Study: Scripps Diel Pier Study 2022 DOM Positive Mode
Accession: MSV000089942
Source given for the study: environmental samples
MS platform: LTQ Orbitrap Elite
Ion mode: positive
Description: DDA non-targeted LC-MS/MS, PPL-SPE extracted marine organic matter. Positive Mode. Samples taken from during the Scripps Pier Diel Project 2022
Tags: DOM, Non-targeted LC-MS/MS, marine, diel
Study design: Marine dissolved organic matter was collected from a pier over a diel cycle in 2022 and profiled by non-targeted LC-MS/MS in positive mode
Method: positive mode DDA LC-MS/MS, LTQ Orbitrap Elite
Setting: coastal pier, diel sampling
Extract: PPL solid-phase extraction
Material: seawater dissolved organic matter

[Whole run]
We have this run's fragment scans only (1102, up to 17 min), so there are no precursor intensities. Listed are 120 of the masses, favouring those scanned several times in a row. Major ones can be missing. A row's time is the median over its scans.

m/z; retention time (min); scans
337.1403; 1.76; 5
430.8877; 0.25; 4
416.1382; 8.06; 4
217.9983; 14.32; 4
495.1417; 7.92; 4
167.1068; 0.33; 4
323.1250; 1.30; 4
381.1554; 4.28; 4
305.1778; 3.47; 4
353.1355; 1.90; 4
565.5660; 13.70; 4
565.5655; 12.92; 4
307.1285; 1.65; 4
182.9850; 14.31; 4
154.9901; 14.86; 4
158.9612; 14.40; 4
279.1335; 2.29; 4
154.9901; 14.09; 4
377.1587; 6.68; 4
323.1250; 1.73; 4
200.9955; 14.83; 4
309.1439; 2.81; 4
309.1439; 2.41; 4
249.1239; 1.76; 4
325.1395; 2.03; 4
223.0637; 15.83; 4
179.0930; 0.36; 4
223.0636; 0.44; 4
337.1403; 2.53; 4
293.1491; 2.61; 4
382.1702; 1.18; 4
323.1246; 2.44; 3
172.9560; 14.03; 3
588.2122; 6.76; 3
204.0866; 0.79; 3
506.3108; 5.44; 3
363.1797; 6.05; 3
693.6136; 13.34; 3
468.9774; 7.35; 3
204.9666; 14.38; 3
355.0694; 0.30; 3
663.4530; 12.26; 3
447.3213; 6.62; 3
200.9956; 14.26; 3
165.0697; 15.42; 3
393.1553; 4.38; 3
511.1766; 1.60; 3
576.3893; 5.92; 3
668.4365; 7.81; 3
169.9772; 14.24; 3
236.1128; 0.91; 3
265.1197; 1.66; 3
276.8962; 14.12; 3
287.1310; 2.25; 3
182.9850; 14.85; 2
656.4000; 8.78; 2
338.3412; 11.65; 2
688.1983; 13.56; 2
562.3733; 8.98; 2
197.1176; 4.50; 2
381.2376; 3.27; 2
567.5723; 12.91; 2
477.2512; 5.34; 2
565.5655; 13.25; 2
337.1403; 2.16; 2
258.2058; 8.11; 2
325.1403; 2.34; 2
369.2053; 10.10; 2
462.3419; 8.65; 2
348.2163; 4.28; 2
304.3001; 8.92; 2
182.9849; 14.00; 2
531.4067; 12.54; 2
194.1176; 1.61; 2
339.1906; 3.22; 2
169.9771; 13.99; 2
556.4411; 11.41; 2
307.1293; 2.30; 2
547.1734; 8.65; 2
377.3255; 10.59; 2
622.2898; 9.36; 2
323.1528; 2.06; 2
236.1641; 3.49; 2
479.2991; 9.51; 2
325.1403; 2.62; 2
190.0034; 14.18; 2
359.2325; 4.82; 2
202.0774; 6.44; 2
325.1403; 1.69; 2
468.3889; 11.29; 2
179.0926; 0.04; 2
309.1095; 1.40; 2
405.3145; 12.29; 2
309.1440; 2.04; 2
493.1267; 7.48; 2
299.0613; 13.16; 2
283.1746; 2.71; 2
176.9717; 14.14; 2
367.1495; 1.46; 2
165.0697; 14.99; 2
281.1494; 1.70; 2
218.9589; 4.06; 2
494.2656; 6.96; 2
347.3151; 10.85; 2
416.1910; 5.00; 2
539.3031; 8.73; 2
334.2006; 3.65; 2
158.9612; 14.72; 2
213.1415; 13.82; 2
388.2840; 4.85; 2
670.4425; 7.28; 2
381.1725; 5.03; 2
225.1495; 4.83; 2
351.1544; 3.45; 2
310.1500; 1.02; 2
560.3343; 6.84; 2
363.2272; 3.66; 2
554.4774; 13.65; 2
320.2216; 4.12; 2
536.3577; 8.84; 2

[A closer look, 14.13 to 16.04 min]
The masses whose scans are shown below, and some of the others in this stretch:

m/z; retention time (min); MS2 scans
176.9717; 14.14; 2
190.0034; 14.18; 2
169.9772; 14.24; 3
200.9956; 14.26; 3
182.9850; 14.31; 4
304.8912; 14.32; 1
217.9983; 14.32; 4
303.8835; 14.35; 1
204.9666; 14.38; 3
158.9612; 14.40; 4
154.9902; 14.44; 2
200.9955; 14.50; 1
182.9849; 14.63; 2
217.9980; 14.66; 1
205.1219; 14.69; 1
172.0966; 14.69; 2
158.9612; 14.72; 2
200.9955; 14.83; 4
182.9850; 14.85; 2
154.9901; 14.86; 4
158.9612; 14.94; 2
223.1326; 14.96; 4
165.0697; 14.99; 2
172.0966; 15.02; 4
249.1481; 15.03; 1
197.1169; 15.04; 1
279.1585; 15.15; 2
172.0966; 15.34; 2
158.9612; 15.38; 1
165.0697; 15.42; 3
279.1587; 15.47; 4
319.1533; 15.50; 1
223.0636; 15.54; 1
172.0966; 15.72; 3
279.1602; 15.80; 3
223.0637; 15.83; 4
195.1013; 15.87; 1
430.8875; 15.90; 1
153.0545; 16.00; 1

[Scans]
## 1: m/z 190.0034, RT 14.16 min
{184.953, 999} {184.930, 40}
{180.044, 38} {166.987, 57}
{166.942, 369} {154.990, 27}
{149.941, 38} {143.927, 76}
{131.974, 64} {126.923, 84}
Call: Likely inorganic or metal-containing ion.

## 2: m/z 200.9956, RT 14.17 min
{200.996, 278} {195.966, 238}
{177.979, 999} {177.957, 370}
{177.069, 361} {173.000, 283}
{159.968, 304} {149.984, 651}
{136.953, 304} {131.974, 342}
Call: Neutral losses: CO to 173.000. No formula scored well. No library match.

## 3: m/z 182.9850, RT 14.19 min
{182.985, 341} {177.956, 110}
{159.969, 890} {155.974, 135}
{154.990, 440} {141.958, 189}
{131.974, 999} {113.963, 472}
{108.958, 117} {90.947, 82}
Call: Likely inorganic or metal-containing ion.

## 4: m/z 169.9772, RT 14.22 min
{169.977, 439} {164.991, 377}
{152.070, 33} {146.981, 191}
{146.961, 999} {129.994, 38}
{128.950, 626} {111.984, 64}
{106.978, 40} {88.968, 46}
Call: Likely inorganic or metal-containing ion.

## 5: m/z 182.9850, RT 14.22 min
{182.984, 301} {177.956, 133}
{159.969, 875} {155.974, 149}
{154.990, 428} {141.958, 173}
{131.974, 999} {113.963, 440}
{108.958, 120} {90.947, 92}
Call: Likely inorganic or metal-containing ion.

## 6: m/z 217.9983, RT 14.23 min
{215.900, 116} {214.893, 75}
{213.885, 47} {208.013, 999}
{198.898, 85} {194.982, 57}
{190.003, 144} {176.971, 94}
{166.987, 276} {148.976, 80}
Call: Likely inorganic or metal-containing ion.

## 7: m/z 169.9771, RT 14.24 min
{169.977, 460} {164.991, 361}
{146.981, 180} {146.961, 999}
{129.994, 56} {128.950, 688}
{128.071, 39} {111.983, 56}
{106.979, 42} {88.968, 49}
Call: Likely inorganic or metal-containing ion.

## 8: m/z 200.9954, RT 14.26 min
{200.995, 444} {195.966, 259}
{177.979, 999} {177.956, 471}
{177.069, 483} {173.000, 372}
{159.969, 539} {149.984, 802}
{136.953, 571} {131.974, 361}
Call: Neutral losses: CO to 173.000. No formula scored well. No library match.

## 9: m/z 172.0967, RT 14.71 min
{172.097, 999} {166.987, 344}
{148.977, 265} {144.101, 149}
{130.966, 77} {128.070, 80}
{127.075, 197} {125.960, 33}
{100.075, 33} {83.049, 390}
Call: Ion formula probably C8H14NO3+.
Structure candidates for C8H13NO3 [M+H]+, most likely first: 30% 1,4-dioxa-8-azaspiro[4.5]decane-8-carbaldehyde, O=CN1CCC2(CC1)OCCO2 | 70% other
Peak assignments: 83.049: C5H7O+ loss of C3H7NO2 | 100.075: C5H10NO+ loss of C3H4O2 | 127.075: C7H11O2+ loss of CH3NO | 128.070: C6H10NO2+ loss of C2H4O | 144.101: C7H14NO2+ loss of CO | 172.097: precursor

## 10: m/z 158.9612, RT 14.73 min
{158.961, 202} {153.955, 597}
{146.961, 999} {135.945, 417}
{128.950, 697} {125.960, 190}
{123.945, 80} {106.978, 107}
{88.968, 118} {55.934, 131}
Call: Likely inorganic or metal-containing ion.

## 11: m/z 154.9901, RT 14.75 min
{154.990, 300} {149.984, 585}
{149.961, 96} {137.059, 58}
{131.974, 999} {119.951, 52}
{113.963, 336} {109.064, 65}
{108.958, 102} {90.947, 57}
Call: Likely inorganic or metal-containing ion.

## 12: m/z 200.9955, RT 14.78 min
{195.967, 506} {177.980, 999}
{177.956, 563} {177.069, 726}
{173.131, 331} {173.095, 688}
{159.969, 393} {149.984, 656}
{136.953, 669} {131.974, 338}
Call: No formula scored well. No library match.

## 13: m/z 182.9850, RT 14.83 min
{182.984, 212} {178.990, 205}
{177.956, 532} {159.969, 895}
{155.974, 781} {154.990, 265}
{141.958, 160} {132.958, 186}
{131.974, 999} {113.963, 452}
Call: Likely inorganic or metal-containing ion.

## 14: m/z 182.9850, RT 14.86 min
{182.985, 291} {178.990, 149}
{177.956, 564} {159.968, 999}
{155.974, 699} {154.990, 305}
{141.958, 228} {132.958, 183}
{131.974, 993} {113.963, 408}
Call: Likely inorganic or metal-containing ion.

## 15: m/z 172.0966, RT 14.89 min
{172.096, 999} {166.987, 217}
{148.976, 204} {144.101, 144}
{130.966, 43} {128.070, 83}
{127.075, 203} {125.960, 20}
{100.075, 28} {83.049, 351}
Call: Ion formula probably C8H14NO3+.
Structure candidates for C8H13NO3 [M+H]+, most likely first: 30% 1,4-dioxa-8-azaspiro[4.5]decane-8-carbaldehyde, O=CN1CCC2(CC1)OCCO2 | 70% other
Peak assignments: 83.049: C5H7O+ loss of C3H7NO2 | 100.075: C5H10NO+ loss of C3H4O2 | 127.075: C7H11O2+ loss of CH3NO | 128.070: C6H10NO2+ loss of C2H4O | 144.101: C7H14NO2+ loss of CO | 172.096: precursor

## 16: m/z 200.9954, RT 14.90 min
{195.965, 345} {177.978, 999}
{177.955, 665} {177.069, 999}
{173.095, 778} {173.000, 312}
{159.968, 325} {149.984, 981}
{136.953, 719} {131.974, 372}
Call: Neutral losses: CO to 173.000. No formula scored well. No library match.

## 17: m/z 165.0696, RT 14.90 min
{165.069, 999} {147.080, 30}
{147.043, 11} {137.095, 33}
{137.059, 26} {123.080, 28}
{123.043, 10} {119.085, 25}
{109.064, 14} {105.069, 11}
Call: No formula scored well. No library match.

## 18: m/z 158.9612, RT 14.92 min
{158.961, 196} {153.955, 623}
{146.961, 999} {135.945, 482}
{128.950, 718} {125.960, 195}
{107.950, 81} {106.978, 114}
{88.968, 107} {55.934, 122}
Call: Likely inorganic or metal-containing ion.

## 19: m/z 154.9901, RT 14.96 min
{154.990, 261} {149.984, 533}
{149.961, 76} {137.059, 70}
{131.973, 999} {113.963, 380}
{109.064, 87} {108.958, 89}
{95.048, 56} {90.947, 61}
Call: Likely inorganic or metal-containing ion.

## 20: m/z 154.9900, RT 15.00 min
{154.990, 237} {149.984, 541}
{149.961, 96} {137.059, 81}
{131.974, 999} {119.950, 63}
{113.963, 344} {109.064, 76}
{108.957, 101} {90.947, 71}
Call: Likely inorganic or metal-containing ion.

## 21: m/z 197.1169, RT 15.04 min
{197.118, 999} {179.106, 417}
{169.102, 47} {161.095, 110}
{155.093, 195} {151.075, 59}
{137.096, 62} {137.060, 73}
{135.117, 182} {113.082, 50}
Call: Likely Loliolide, CC1(C)CC(O)CC2(C)OC(=O)C=C12 (C11H16O3, [M+H]+).
Structure candidates for C11H16O3 [M+H]+, most likely first: 81% Loliolide, CC1(C)CC(O)CC2(C)OC(=O)C=C12 | 19% other
Peak assignments: 135.117: C10H15+ loss of CH2O3 | 137.060: C8H9O2+ loss of C3H8O | 137.096: C9H13O+ loss of C2H4O2 | 151.075: C9H11O2+ loss of C2H6O | 161.095: C11H13O+ loss of 2 H2O | 179.106: C11H15O2+ loss of H2O | 197.118: precursor

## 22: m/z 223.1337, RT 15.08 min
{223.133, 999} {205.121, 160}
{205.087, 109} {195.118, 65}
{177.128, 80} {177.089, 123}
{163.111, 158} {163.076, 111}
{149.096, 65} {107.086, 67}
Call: Neutral losses: CH2O2 to 177.128, C2H4O2 to 163.111. Fragments with one fitting formula: 163.111 C11H15O+. No formula scored well. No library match.

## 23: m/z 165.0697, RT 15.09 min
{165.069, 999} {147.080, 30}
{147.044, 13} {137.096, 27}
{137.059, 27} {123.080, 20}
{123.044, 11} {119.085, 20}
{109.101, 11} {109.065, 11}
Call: No formula scored well. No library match.

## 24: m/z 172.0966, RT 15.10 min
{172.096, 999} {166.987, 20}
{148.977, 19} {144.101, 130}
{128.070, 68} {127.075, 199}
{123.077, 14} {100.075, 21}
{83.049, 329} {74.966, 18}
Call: Ion C8H14NO3+, likely [M+H]+ of C8H13NO3; structure open.
Structure candidates for C8H13NO3 [M+H]+, most likely first: 22% 1,4-dioxa-8-azaspiro[4.5]decane-8-carbaldehyde, O=CN1CCC2(CC1)OCCO2 | 7% 1,4-dioxa-9-azaspiro[4.5]decane-9-carbaldehyde, O=CN1CCCC2(C1)OCCO2 | 71% other
Peak assignments: 83.049: C5H7O+ loss of C3H7NO2 | 100.075: C5H10NO+ loss of C3H4O2 | 127.075: C7H11O2+ loss of CH3NO | 128.070: C6H10NO2+ loss of C2H4O | 144.101: C7H14NO2+ loss of CO | 172.096: precursor

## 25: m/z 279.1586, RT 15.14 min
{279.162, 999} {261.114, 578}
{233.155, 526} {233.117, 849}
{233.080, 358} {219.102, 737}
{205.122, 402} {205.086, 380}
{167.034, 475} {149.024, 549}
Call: Ion C16H23O4+, likely [M+H]+ of C16H22O4; structure open.

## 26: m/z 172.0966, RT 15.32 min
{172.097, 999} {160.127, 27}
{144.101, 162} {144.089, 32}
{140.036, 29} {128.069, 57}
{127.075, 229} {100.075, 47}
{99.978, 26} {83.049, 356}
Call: Ion C8H14NO3+, likely [M+H]+ of C8H13NO3; structure open.
Structure candidates for C8H13NO3 [M+H]+, most likely first: 22% 1,4-dioxa-8-azaspiro[4.5]decane-8-carbaldehyde, O=CN1CCC2(CC1)OCCO2 | 7% 1,4-dioxa-9-azaspiro[4.5]decane-9-carbaldehyde, O=CN1CCCC2(C1)OCCO2 | 71% other
Peak assignments: 83.049: C5H7O+ loss of C3H7NO2 | 100.075: C5H10NO+ loss of C3H4O2 | 127.075: C7H11O2+ loss of CH3NO | 128.069: C6H10NO2+ loss of C2H4O | 144.101: C7H14NO2+ loss of CO | 172.097: precursor

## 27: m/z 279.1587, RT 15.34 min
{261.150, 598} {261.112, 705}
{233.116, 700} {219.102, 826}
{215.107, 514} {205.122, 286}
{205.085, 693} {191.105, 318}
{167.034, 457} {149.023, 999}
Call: Ion C16H23O4+, likely [M+H]+ of C16H22O4; structure open.

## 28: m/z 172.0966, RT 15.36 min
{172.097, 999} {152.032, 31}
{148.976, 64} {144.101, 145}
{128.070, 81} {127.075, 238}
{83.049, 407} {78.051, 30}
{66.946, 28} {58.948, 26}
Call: Ion C8H14NO3+, likely [M+H]+ of C8H13NO3; structure open.
Structure candidates for C8H13NO3 [M+H]+, most likely first: 22% 1,4-dioxa-8-azaspiro[4.5]decane-8-carbaldehyde, O=CN1CCC2(CC1)OCCO2 | 7% 1,4-dioxa-9-azaspiro[4.5]decane-9-carbaldehyde, O=CN1CCCC2(C1)OCCO2 | 71% other
Peak assignments: 83.049: C5H7O+ loss of C3H7NO2 | 127.075: C7H11O2+ loss of CH3NO | 128.070: C6H10NO2+ loss of C2H4O | 144.101: C7H14NO2+ loss of CO | 172.097: precursor

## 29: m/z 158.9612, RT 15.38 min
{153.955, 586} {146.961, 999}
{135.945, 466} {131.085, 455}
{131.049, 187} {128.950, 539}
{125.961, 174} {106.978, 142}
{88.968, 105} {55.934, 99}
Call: Likely inorganic or metal-containing ion.

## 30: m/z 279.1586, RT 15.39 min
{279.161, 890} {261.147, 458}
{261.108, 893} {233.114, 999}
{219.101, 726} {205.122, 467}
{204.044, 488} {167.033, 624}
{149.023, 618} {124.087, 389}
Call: Ion formula C16H23O4+; adduct and structure open.

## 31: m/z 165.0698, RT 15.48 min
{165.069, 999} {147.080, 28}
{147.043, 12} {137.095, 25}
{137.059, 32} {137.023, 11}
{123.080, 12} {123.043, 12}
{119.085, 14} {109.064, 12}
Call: No formula scored well. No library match.

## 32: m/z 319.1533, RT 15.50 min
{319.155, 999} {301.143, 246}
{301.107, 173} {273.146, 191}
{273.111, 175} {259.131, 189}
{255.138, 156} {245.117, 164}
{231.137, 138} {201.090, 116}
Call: Ion C18H23O5+, likely [M+H]+ of C18H22O5; structure open.
Structure candidates for C18H22O5 [M+H]+, most likely first: 18% Laurycolactone A, CC1=CC(=O)C2(C)C1CC(=O)C1(C)C3C(=O)OC(C3C)C(O)C21 | 4% 3-hydroxy-5,17-dioxo-4,5-secoestra-2,10-diene-3-oic acid, CC12CCC3C(=CC=C(O)C(=O)O)C(=O)CCC3C1CCC2=O | 4% COC1=C2C(C)(C)C3OC2(CC3=O)C(O)C2=C(CCCC2)C1=O | 74% other
Peak assignments: 201.090: C13H13O2+ | 231.137: C15H19O2+ loss of C3H4O3 | 245.117: C15H17O3+ loss of C3H6O2 | 259.131: C16H19O3+ loss of C2H4O2 | 273.111: C16H17O4+ loss of C2H6O | 301.143: C18H21O4+ loss of H2O | 319.155: precursor

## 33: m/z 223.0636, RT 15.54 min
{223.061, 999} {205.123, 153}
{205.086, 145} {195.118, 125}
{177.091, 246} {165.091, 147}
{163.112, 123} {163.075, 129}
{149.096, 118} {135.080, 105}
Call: Reads as calcium adduct ion (CaC10H15O3+).

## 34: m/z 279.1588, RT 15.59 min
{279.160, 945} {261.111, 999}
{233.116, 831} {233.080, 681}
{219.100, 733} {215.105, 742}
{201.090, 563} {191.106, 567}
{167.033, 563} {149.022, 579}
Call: Ion formula C16H23O4+; adduct and structure open.
Peak assignments: 149.022: C8H5O3+ | 167.033: C8H7O4+ | 191.106: C12H15O2+ loss of C4H8O2 | 201.090: C13H13O2+ | 215.105: C14H15O2+ | 219.100: C13H15O3+ loss of C3H8O | 233.116: C14H17O3+ loss of C2H6O | 279.160: precursor

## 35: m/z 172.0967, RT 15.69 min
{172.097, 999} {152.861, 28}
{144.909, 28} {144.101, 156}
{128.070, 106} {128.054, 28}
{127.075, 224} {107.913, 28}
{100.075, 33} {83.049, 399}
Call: Ion C8H14NO3+, likely [M+H]+ of C8H13NO3; structure open.
Structure candidates for C8H13NO3 [M+H]+, most likely first: 22% 1,4-dioxa-8-azaspiro[4.5]decane-8-carbaldehyde, O=CN1CCC2(CC1)OCCO2 | 7% 1,4-dioxa-9-azaspiro[4.5]decane-9-carbaldehyde, O=CN1CCCC2(C1)OCCO2 | 71% other
Peak assignments: 83.049: C5H7O+ loss of C3H7NO2 | 100.075: C5H10NO+ loss of C3H4O2 | 127.075: C7H11O2+ loss of CH3NO | 128.070: C6H10NO2+ loss of C2H4O | 144.101: C7H14NO2+ loss of CO | 172.097: precursor

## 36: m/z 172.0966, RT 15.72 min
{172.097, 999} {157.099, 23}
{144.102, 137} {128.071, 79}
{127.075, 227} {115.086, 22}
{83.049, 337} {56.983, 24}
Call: Ion C8H14NO3+, likely [M+H]+ of C8H13NO3; structure open.
Structure candidates for C8H13NO3 [M+H]+, most likely first: 22% 1,4-dioxa-8-azaspiro[4.5]decane-8-carbaldehyde, O=CN1CCC2(CC1)OCCO2 | 7% 1,4-dioxa-9-azaspiro[4.5]decane-9-carbaldehyde, O=CN1CCCC2(C1)OCCO2 | 71% other
Peak assignments: 83.049: C5H7O+ loss of C3H7NO2 | 127.075: C7H11O2+ loss of CH3NO | 128.071: C6H10NO2+ loss of C2H4O | 144.102: C7H14NO2+ loss of CO | 172.097: precursor

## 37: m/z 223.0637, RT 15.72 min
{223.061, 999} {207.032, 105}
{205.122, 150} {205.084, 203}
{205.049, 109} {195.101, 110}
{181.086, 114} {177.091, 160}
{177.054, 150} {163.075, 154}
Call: Reads as calcium adduct ion (CaC10H15O3+).

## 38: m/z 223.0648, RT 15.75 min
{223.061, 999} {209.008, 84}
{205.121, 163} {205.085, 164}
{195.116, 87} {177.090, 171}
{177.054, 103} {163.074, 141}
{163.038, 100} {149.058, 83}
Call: Reads as calcium adduct ion (CaC10H15O3+).

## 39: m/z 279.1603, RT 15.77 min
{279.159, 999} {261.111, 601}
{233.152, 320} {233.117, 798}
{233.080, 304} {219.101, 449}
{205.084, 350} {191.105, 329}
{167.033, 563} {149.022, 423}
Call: Neutral losses: C2H6O to 233.117. No formula scored well. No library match.

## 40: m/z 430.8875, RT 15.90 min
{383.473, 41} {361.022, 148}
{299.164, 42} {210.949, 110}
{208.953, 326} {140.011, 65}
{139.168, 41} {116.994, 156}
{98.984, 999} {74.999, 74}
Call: Likely inorganic or metal-containing ion.

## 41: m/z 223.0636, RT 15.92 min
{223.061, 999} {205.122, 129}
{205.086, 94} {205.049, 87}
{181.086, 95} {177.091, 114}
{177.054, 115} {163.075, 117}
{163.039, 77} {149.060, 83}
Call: Reads as calcium adduct ion (CaC10H15O3+).

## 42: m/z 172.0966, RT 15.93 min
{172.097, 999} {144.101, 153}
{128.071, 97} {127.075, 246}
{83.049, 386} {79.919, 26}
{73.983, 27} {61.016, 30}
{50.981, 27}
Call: Ion C8H14NO3+, likely [M+H]+ of C8H13NO3; structure open.
Structure candidates for C8H13NO3 [M+H]+, most likely first: 22% 1,4-dioxa-8-azaspiro[4.5]decane-8-carbaldehyde, O=CN1CCC2(CC1)OCCO2 | 7% 1,4-dioxa-9-azaspiro[4.5]decane-9-carbaldehyde, O=CN1CCCC2(C1)OCCO2 | 71% other
Peak assignments: 83.049: C5H7O+ loss of C3H7NO2 | 127.075: C7H11O2+ loss of CH3NO | 128.071: C6H10NO2+ loss of C2H4O | 144.101: C7H14NO2+ loss of CO | 172.097: precursor

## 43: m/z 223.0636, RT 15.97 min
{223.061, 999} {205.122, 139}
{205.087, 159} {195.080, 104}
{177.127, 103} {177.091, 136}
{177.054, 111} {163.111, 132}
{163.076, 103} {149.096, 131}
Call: Reads as calcium adduct ion (CaC10H15O3+).

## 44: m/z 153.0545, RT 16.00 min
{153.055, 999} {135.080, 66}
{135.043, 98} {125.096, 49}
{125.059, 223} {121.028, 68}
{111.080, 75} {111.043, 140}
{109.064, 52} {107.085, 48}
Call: Ion C8H9O3+, likely [M+H]+ of C8H8O3; structure open.
Peak assignments: 109.064: C7H9O+ loss of CO2 | 111.043: C6H7O2+ loss of C2H2O | 121.028: C7H5O2+ loss of CH4O | 125.059: C7H9O2+ loss of CO | 135.043: C8H7O2+ loss of H2O | 153.055: precursor

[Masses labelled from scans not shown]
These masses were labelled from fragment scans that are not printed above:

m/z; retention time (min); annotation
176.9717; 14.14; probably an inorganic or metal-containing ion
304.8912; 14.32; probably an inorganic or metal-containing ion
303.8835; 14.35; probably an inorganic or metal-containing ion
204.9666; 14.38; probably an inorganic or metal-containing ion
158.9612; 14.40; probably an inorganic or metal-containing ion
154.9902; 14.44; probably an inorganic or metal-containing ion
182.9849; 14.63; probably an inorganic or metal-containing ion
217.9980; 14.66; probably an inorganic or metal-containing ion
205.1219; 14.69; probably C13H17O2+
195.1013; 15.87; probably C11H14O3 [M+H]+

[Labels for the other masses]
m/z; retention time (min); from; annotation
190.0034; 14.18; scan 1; probably an inorganic or metal-containing ion
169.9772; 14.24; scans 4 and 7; probably an inorganic or metal-containing ion
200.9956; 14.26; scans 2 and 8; unassigned
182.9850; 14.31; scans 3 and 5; probably an inorganic or metal-containing ion
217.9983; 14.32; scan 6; probably an inorganic or metal-containing ion
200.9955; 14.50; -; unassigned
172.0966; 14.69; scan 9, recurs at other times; tentatively C8H14NO3+ (perhaps background, or a peak's tail)
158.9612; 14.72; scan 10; probably an inorganic or metal-containing ion
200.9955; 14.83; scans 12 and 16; unassigned
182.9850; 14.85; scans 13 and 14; probably an inorganic or metal-containing ion
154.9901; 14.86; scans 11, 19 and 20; probably an inorganic or metal-containing ion
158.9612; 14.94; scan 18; probably an inorganic or metal-containing ion
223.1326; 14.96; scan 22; unassigned
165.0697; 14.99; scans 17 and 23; unassigned
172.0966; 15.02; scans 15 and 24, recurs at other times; probably C8H13NO3 [M+H]+ (perhaps background, or a peak's tail)
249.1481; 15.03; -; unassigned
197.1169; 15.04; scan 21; likely Loliolide, C11H16O3 [M+H]+
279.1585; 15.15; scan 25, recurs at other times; probably C16H22O4 [M+H]+ (perhaps background, or a peak's tail)
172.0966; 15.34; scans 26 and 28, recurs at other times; probably C8H13NO3 [M+H]+ (perhaps background, or a peak's tail)
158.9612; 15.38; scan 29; probably an inorganic or metal-containing ion
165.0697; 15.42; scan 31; unassigned
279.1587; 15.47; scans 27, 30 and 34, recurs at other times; probably C16H22O4 [M+H]+ (perhaps background, or a peak's tail)
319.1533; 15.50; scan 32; probably C18H22O5 [M+H]+
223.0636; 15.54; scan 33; probably a calcium adduct ion
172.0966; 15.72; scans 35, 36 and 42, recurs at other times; probably C8H13NO3 [M+H]+ (perhaps background, or a peak's tail)
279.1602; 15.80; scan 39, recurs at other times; unassigned (perhaps background, or a peak's tail)
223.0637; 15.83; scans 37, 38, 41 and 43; probably a calcium adduct ion
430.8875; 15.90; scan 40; probably an inorganic or metal-containing ion
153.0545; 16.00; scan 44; probably C8H8O3 [M+H]+